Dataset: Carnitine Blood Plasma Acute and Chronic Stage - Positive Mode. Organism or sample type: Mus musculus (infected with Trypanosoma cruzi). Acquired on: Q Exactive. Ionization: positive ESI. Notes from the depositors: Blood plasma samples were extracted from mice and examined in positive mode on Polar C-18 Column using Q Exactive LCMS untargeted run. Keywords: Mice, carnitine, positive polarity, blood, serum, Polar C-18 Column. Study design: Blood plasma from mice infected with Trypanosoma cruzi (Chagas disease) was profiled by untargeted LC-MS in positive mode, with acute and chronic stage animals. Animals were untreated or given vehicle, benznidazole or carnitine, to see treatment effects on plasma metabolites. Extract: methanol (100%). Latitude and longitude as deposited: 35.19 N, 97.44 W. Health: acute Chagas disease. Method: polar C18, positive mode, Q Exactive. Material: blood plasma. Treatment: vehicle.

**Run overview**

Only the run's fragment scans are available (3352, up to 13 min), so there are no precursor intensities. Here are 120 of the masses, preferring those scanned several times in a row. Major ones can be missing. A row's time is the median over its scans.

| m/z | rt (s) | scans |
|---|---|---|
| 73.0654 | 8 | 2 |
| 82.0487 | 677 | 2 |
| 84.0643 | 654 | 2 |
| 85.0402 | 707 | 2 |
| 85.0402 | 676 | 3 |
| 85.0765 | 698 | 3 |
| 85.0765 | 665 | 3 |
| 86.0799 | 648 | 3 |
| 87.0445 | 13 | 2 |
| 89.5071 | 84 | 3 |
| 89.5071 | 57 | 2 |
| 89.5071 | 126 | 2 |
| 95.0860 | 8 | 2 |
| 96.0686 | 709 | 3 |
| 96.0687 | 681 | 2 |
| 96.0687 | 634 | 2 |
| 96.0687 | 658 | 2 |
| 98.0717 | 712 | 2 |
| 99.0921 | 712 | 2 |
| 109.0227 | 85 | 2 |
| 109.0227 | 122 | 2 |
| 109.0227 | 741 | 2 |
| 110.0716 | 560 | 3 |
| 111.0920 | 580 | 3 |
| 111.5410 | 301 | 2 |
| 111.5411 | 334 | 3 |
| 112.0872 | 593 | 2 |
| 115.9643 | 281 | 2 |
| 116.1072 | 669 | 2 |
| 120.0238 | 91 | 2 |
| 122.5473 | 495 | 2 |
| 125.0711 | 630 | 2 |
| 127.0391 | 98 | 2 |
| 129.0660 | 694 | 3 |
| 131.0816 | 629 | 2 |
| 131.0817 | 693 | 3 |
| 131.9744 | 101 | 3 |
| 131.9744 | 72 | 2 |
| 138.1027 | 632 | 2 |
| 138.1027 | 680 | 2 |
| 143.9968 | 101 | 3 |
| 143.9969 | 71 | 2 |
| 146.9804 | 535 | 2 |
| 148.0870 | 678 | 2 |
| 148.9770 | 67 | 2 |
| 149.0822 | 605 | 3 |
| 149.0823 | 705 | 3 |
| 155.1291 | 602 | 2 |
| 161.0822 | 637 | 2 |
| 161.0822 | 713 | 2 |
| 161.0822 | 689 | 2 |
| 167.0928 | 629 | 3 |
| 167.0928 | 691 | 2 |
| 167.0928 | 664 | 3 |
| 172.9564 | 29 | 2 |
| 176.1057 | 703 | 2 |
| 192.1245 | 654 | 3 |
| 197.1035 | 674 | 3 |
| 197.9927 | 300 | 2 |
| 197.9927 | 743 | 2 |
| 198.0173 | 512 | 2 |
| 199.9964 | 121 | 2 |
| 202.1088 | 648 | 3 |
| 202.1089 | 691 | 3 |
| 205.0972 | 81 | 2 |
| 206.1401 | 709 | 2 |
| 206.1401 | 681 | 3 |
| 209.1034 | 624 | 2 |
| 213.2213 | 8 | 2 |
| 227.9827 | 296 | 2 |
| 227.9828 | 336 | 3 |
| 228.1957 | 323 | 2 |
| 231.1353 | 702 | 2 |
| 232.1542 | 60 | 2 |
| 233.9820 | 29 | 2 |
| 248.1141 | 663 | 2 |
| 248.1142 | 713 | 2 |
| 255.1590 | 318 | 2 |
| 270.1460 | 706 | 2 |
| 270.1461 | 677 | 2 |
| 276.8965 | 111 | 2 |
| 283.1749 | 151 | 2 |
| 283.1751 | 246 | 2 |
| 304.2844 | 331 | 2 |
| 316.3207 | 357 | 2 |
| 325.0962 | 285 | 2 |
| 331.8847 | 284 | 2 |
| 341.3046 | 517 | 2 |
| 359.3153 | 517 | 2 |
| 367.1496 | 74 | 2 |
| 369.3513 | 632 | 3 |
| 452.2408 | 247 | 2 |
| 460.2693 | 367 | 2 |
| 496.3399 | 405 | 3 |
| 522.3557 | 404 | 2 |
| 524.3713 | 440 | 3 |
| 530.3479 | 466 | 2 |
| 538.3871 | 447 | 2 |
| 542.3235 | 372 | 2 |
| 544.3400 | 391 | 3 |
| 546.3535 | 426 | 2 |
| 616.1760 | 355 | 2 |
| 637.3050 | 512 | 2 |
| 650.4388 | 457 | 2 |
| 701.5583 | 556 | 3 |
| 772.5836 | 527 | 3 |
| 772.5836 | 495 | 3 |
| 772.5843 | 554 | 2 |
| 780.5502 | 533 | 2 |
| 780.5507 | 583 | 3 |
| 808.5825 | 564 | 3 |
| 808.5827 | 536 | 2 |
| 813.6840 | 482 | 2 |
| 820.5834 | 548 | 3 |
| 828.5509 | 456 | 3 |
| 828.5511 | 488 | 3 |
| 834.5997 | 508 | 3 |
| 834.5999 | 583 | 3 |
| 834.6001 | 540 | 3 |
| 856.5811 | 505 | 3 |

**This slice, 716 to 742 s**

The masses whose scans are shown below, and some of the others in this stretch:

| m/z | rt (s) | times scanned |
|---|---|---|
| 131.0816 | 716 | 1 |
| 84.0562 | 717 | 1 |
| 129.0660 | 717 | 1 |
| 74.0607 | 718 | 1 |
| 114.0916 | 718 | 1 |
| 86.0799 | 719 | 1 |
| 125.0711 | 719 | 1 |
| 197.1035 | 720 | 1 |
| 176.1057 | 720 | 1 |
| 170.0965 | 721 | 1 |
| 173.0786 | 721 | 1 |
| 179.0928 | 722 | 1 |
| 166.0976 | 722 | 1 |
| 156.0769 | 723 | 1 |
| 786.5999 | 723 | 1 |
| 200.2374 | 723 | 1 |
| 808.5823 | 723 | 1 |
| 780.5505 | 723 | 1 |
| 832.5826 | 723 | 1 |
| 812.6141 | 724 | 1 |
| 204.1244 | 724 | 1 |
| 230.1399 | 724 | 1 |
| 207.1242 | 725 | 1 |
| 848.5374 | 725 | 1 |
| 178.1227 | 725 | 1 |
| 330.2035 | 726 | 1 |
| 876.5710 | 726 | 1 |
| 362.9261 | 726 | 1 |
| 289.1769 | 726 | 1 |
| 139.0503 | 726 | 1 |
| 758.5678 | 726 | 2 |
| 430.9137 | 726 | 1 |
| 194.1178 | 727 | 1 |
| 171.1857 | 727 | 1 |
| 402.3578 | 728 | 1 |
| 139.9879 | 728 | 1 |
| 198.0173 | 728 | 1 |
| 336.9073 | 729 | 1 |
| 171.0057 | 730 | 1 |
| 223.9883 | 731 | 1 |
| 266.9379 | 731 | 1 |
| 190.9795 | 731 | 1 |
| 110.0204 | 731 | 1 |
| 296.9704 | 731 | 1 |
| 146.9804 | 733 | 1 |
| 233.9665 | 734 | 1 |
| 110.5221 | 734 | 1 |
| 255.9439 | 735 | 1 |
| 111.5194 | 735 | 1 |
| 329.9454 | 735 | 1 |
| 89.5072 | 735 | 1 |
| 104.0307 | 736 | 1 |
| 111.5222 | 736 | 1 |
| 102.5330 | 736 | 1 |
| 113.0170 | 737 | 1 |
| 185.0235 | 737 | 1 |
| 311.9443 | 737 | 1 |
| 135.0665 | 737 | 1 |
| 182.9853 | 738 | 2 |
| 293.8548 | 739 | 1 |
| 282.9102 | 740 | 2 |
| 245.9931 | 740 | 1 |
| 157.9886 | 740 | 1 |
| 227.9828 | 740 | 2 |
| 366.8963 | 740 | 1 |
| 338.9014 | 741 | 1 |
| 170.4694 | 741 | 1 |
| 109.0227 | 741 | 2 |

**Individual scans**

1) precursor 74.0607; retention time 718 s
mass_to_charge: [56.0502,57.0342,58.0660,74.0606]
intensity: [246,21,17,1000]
Composition C3H8NO+; not identified further.
Fragment ions:
  56.0502 = C3H6N+
  57.0342 = C3H5O+
  74.0606 = C3H8NO+ (precursor)
Possible structures for C3H7NO [M+H]+ (probability):
  N-Methylacetamide, CNC(C)=O (0.17)
  Acetone oxime, CC(C)=NO (0.07)
  3-methylaziridin-2-ol, CC1NC1O (0.04)
  Oxazolidine, C1COCN1 (0.03)
  none of these (0.69)

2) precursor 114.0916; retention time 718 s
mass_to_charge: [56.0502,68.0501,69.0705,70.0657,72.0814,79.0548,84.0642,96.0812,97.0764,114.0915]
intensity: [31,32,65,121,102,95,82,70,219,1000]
Composition C6H12NO+; not identified further.
Fragment ions:
  56.0502 = C3H6N+
  68.0501 = C4H6N+
  69.0705 = C5H9+
  70.0657 = C4H8N+
  72.0814 = C4H10N+
  79.0548 = C6H7+
  96.0812 = C6H10N+
  114.0915 = C6H12NO+ (precursor)

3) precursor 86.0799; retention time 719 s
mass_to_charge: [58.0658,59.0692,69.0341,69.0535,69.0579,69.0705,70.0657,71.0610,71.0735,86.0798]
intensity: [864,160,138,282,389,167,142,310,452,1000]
Neutral losses: NH3 to 69.0535.

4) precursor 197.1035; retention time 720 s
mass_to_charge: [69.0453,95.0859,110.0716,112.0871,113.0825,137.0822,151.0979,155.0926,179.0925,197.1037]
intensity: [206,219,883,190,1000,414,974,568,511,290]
Tentative composition C8H13N4O2+.
Fragment ions:
  69.0453 = C3H5N2+
  110.0716 = C5H8N3+
  112.0871 = C5H10N3+
  113.0825 = C4H9N4+
  137.0822 = C6H9N4+
  151.0979 = C7H11N4+
  155.0926 = C6H11N4O+
  179.0925 = C8H11N4O+
  197.1037 = C8H13N4O2+ (precursor)

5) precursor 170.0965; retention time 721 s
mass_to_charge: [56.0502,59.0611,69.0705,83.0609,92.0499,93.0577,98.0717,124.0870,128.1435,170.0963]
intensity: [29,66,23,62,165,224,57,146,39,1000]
Composition C12H12N+; not identified further.
Fragment ions:
  56.0502 = C3H6N+
  92.0499 = C6H6N+
  93.0577 = C6H7N+•
  170.0963 = C12H12N+ (precursor)

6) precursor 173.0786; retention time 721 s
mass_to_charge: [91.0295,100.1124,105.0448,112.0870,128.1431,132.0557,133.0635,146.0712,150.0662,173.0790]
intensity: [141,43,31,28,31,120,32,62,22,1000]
Fragments with one fitting formula: 112.0870 C5H10N3+, 105.0448 C6H5N2+, 91.0295 C5H3N2+.

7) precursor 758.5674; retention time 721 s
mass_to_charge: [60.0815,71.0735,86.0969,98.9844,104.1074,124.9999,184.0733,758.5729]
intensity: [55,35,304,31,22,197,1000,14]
Lipid: PC 34:2 (C42H80NO8P, [M+H]+). Sum composition; the individual chains are not resolved.
Fragment ions:
  60.0815 = C3H10N+
  86.0969 = C5H12N+
  124.9999 = C2H6O4P+
  184.0733 = C5H15NO4P+
  758.5729 = C42H81NO8P+ (precursor)

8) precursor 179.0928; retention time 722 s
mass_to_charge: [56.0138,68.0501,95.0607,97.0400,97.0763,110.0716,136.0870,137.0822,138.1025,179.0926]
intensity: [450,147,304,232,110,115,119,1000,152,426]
Composition C8H11N4O+; not identified further.
Fragment ions:
  56.0138 = C2H2NO+
  68.0501 = C4H6N+
  95.0607 = C5H7N2+
  97.0400 = C4H5N2O+
  97.0763 = C5H9N2+
  110.0716 = C5H8N3+
  136.0870 = C7H10N3+
  137.0822 = C6H9N4+
  179.0926 = C8H11N4O+ (precursor)

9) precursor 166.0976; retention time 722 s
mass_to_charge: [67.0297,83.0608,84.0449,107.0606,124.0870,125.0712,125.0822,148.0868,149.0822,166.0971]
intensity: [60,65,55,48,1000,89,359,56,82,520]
Likely formula C8H11N3O ([M+H]+, ion C8H12N3O+).
Fragment ions:
  67.0297 = C3H3N2+
  83.0608 = C4H7N2+
  84.0449 = C4H6NO+
  107.0606 = C6H7N2+
  124.0870 = C6H10N3+
  125.0712 = C6H9N2O+
  148.0868 = C8H10N3+
  166.0971 = C8H12N3O+ (precursor)
Possible structures for C8H11N3O [M+H]+ (probability):
  N-(2,5-dimethylpyrimidin-4-yl)acetamide, CC(=O)Nc1nc(C)ncc1C (in silico) (0.09)
  CC(=O)Nc1cnc(C)nc1C (in silico) (0.04)
  CC(=O)Nc1nc(C)cnc1C (in silico) (0.04)
  none of these (0.83)

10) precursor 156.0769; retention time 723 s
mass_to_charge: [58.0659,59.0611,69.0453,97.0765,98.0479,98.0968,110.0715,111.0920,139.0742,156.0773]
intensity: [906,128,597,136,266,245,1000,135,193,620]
Likely formula C6H9N3O2 ([M+H]+, ion C6H10N3O2+).
Fragment ions:
  58.0659 = C3H8N+
  59.0611 = C2H7N2+
  69.0453 = C3H5N2+
  97.0765 = C5H9N2+
  110.0715 = C5H8N3+
  139.0742 = C6H9N3O+•
  156.0773 = C6H10N3O2+ (precursor)
Possible structures for C6H9N3O2 [M+H]+ (probability):
  histidine, NC(Cc1c[nH]cn1)C(=O)O (0.42)
  none of these (0.58)

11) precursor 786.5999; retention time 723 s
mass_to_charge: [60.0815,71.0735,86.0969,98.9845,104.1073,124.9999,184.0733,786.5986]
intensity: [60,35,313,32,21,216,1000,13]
Fragments are those of a phosphatidylcholine. Mass fits PC 36:2, C44H84NO8P, as [M+H]+. Only the total of carbons and double bonds is known.
Fragment ions:
  60.0815 = C3H10N+
  86.0969 = C5H12N+
  124.9999 = C2H6O4P+
  184.0733 = C5H15NO4P+
  786.5986 = C44H85NO8P+ (precursor)

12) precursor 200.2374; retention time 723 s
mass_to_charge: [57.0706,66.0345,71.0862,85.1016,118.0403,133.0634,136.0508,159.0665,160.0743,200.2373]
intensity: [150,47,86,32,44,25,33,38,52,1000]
Composition C13H30N+; not identified further.

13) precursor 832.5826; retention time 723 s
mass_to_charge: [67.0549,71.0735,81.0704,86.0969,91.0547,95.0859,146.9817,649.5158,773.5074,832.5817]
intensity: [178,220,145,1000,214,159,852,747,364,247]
Likely formula C46H84NO8P ([M+Na]+, ion C46H84NNaO8P+).
Fragment ions:
  67.0549 = C5H7+
  81.0704 = C6H9+
  86.0969 = C5H12N+
  91.0547 = C7H7+
  95.0859 = C7H11+
  146.9817 = C2H5NaO4P+
  773.5074 = C43H75NaO8P+
  832.5817 = C46H84NNaO8P+ (precursor)

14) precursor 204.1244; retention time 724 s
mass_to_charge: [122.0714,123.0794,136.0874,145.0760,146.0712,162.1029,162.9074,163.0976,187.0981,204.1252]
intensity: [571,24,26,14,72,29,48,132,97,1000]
Composition C10H14N5+; not identified further.
Fragment ions:
  122.0714 = C6H8N3+
  136.0874 = C7H10N3+
  146.0712 = C8H8N3+
  162.1029 = C9H12N3+
  163.0976 = C8H11N4+
  187.0981 = C10H11N4+
  204.1252 = C10H14N5+ (precursor)

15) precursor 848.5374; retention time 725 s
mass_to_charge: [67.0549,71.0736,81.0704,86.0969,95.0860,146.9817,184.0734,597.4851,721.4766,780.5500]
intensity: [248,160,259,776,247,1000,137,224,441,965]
Fragments with one fitting formula: 95.0860 C7H11+, 86.0969 C5H12N+, 81.0704 C6H9+, 67.0549 C5H7+.

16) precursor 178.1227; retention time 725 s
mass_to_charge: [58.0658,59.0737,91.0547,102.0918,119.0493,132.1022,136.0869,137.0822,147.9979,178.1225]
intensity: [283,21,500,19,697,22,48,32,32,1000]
Composition C11H16NO+; not identified further.
Fragment ions:
  58.0658 = C3H8N+
  91.0547 = C7H7+
  119.0493 = C8H7O+
  178.1225 = C11H16NO+ (precursor)
Possible structures for C11H16NO [M]+ (probability):
  trimethyl(phenacyl)azanium, C[N+](C)(C)CC(=O)c1ccccc1 (0.27)
  (4-formylphenyl)methyl-trimethylazanium, C[N+](C)(C)Cc1ccc(C=O)cc1 (0.07)
  trimethyl-(2-oxo-1-phenylethyl)azanium, C[N+](C)(C)C(C=O)c1ccccc1 (0.04)
  none of these (0.62)

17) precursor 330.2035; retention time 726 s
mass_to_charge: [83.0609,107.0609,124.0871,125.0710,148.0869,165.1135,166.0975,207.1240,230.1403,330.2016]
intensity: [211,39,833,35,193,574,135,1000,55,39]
Fragments with one fitting formula: 166.0975 C8H12N3O+, 124.0871 C6H10N3+, 83.0609 C4H7N2+. Candidate ion formulas, none certain: C16H24N7O+ 0.13.

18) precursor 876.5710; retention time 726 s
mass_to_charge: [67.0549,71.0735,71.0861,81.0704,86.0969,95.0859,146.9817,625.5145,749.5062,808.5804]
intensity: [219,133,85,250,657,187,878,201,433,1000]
Fragments with one fitting formula: 95.0859 C7H11+, 86.0969 C5H12N+, 81.0704 C6H9+, 71.0861 C5H11+, 67.0549 C5H7+.

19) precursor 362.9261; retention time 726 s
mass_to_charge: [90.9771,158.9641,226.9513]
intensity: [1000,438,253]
Likely salt cluster ion.

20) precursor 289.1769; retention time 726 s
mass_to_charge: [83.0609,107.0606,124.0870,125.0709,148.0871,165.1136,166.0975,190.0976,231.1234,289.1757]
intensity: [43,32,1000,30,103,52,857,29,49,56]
Likely formula C14H20N6O ([M+H]+, ion C14H21N6O+). A better scan would help confirm this.
Fragment ions:
  83.0609 = C4H7N2+
  124.0870 = C6H10N3+
  148.0871 = C8H10N3+
  165.1136 = C8H13N4+
  166.0975 = C8H12N3O+
  289.1757 = C14H21N6O+ (precursor)

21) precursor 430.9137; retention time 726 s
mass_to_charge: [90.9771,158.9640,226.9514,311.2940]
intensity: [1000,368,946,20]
Likely salt cluster ion.

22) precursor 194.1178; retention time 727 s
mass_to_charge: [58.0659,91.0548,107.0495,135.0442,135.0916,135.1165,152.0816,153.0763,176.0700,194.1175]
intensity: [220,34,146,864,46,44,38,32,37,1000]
Tentatively (4-carboxyphenyl)methyl-trimethylazanium, C[N+](C)(C)Cc1ccc(C(=O)O)cc1 or a related isomer (C11H16NO2, [M]+).
Fragment ions:
  58.0659 = C3H8N+
  107.0495 = C7H7O+
  135.0442 = C8H7O2+
  135.1165 = C10H15+
  194.1175 = C11H16NO2+ (precursor)
Possible structures for C11H16NO2 [M]+ (probability):
  (4-carboxyphenyl)methyl-trimethylazanium, C[N+](C)(C)Cc1ccc(C(=O)O)cc1 (0.34)
  (3-carboxyphenyl)methyl-trimethylazanium, C[N+](C)(C)Cc1cccc(C(=O)O)c1 (0.06)
  none of these (0.60)

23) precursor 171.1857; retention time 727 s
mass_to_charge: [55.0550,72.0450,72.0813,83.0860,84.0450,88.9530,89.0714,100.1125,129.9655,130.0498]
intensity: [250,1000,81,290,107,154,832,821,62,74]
Composition C10H23N2+; not identified further. A better scan would help confirm this.

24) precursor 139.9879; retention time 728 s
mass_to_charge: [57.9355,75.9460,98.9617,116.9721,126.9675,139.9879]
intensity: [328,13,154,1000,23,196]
Likely inorganic or metal-containing ion.

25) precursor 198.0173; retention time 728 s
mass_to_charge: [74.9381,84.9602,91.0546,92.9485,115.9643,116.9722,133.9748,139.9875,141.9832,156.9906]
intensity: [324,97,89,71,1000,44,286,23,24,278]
Likely inorganic or metal-containing ion.

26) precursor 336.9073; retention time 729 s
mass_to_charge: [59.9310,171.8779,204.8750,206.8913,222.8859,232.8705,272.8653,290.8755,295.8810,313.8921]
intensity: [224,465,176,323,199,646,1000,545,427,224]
Likely inorganic or metal-containing ion.

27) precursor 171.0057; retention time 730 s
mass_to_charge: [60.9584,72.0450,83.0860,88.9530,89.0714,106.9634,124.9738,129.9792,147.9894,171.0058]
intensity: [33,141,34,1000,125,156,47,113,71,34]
No annotation.

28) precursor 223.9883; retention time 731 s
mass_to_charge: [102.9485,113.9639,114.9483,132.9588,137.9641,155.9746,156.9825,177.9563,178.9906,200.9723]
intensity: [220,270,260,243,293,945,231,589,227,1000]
Likely inorganic or metal-containing ion.

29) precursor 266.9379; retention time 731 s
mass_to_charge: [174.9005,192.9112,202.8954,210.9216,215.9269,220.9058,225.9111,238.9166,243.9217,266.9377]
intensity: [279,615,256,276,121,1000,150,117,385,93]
Likely inorganic or metal-containing ion.

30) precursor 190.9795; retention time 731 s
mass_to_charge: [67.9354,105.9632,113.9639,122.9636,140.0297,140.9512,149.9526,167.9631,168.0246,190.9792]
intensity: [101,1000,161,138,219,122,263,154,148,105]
Likely inorganic or metal-containing ion. A better scan would help confirm this.

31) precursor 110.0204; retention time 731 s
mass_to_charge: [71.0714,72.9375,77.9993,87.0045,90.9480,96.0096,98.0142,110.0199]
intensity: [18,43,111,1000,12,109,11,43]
Likely inorganic or metal-containing ion. A better scan would help confirm this.

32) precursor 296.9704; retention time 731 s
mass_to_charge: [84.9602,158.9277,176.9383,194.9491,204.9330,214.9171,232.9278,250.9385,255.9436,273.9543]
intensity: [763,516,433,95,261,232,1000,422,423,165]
Likely inorganic or metal-containing ion.

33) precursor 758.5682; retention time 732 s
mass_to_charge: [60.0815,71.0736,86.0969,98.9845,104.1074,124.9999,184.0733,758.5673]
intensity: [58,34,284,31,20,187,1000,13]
Lipid: PC 34:2 (C42H80NO8P, [M+H]+). Sum composition; the individual chains are not resolved.
Fragment ions:
  60.0815 = C3H10N+
  86.0969 = C5H12N+
  124.9999 = C2H6O4P+
  184.0733 = C5H15NO4P+
  758.5673 = C42H81NO8P+ (precursor)

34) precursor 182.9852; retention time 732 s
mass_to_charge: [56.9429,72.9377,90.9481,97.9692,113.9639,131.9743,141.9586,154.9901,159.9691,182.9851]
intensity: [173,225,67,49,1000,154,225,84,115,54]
Likely inorganic or metal-containing ion.

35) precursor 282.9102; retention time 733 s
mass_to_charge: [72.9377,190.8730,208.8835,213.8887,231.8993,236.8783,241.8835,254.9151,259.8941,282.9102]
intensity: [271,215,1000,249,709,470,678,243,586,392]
Likely inorganic or metal-containing ion.

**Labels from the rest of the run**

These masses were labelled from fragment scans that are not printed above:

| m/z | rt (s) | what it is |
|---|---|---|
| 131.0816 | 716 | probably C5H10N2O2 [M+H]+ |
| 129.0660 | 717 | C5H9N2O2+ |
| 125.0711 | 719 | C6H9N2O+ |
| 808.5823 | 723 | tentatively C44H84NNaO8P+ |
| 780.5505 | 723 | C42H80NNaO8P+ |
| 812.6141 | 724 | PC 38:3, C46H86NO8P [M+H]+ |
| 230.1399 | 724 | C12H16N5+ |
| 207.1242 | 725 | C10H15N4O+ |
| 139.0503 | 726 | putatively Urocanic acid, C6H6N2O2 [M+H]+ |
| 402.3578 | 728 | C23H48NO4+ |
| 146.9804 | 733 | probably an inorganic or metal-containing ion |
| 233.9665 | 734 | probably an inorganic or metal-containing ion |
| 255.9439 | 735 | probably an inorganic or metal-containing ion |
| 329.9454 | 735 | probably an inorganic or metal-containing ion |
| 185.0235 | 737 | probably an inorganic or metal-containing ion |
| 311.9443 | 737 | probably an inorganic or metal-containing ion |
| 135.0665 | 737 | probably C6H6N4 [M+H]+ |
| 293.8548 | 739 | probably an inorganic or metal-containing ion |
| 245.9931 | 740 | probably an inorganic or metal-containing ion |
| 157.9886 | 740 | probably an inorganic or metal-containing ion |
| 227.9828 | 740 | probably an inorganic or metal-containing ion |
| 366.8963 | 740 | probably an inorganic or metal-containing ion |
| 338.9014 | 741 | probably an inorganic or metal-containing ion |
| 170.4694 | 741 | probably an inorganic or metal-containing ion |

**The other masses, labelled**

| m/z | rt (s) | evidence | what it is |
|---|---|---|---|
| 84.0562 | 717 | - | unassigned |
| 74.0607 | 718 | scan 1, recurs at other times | C3H8NO+ (perhaps background, or a peak's tail) |
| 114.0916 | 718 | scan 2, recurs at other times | C6H12NO+ (perhaps background, or a peak's tail) |
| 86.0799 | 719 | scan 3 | unassigned |
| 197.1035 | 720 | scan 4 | tentatively C8H13N4O2+ |
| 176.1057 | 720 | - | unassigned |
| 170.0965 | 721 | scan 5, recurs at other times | C12H12N+ (perhaps background, or a peak's tail) |
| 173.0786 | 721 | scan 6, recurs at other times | unassigned (perhaps background, or a peak's tail) |
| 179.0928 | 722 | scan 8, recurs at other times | C8H11N4O+ (perhaps background, or a peak's tail) |
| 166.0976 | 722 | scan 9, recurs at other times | probably C8H11N3O [M+H]+ (perhaps background, or a peak's tail) |
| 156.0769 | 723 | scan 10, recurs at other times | probably C6H9N3O2 [M+H]+ (perhaps background, or a peak's tail) |
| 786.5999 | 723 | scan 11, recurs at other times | PC 36:2, C44H84NO8P [M+H]+ (perhaps background, or a peak's tail) |
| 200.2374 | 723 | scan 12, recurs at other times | probably C13H30N+ (perhaps background, or a peak's tail) |
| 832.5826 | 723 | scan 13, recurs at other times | probably C46H84NO8P [M+Na]+ (perhaps background, or a peak's tail) |
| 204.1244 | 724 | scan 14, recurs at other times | C10H14N5+ (perhaps background, or a peak's tail) |
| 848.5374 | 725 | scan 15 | unassigned |
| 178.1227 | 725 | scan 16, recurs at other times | C11H16NO+ (perhaps background, or a peak's tail) |
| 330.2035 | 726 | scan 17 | unassigned |
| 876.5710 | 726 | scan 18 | unassigned |
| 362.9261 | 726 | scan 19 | probably a salt cluster ion |
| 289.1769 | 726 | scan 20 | probably C14H20N6O [M+H]+ |
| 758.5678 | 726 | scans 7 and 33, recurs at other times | PC 34:2, C42H80NO8P [M+H]+ (perhaps background, or a peak's tail) |
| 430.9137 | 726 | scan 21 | probably a salt cluster ion |
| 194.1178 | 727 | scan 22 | tentatively (4-carboxyphenyl)methyl-trimethylazanium or an isomer, C11H16NO2 [M]+, usually a lab contaminant |
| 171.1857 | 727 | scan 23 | probably C10H23N2+ |
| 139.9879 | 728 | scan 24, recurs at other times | probably an inorganic or metal-containing ion (perhaps background, or a peak's tail) |
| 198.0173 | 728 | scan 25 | probably an inorganic or metal-containing ion |
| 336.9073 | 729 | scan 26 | probably an inorganic or metal-containing ion |
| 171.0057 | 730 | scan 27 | unassigned |
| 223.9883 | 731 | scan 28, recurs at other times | probably an inorganic or metal-containing ion (perhaps background, or a peak's tail) |
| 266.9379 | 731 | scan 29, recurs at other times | probably an inorganic or metal-containing ion (perhaps background, or a peak's tail) |
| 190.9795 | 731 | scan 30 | probably an inorganic or metal-containing ion |
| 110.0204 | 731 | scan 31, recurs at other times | probably an inorganic or metal-containing ion (perhaps background, or a peak's tail) |
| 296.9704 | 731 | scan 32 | probably an inorganic or metal-containing ion |
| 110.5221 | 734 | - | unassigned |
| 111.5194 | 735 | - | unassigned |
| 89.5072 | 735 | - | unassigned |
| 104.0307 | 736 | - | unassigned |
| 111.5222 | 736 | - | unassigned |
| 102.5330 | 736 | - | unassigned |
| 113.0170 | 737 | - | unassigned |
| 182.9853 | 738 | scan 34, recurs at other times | probably an inorganic or metal-containing ion (perhaps background, or a peak's tail) |
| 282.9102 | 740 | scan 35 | probably an inorganic or metal-containing ion |
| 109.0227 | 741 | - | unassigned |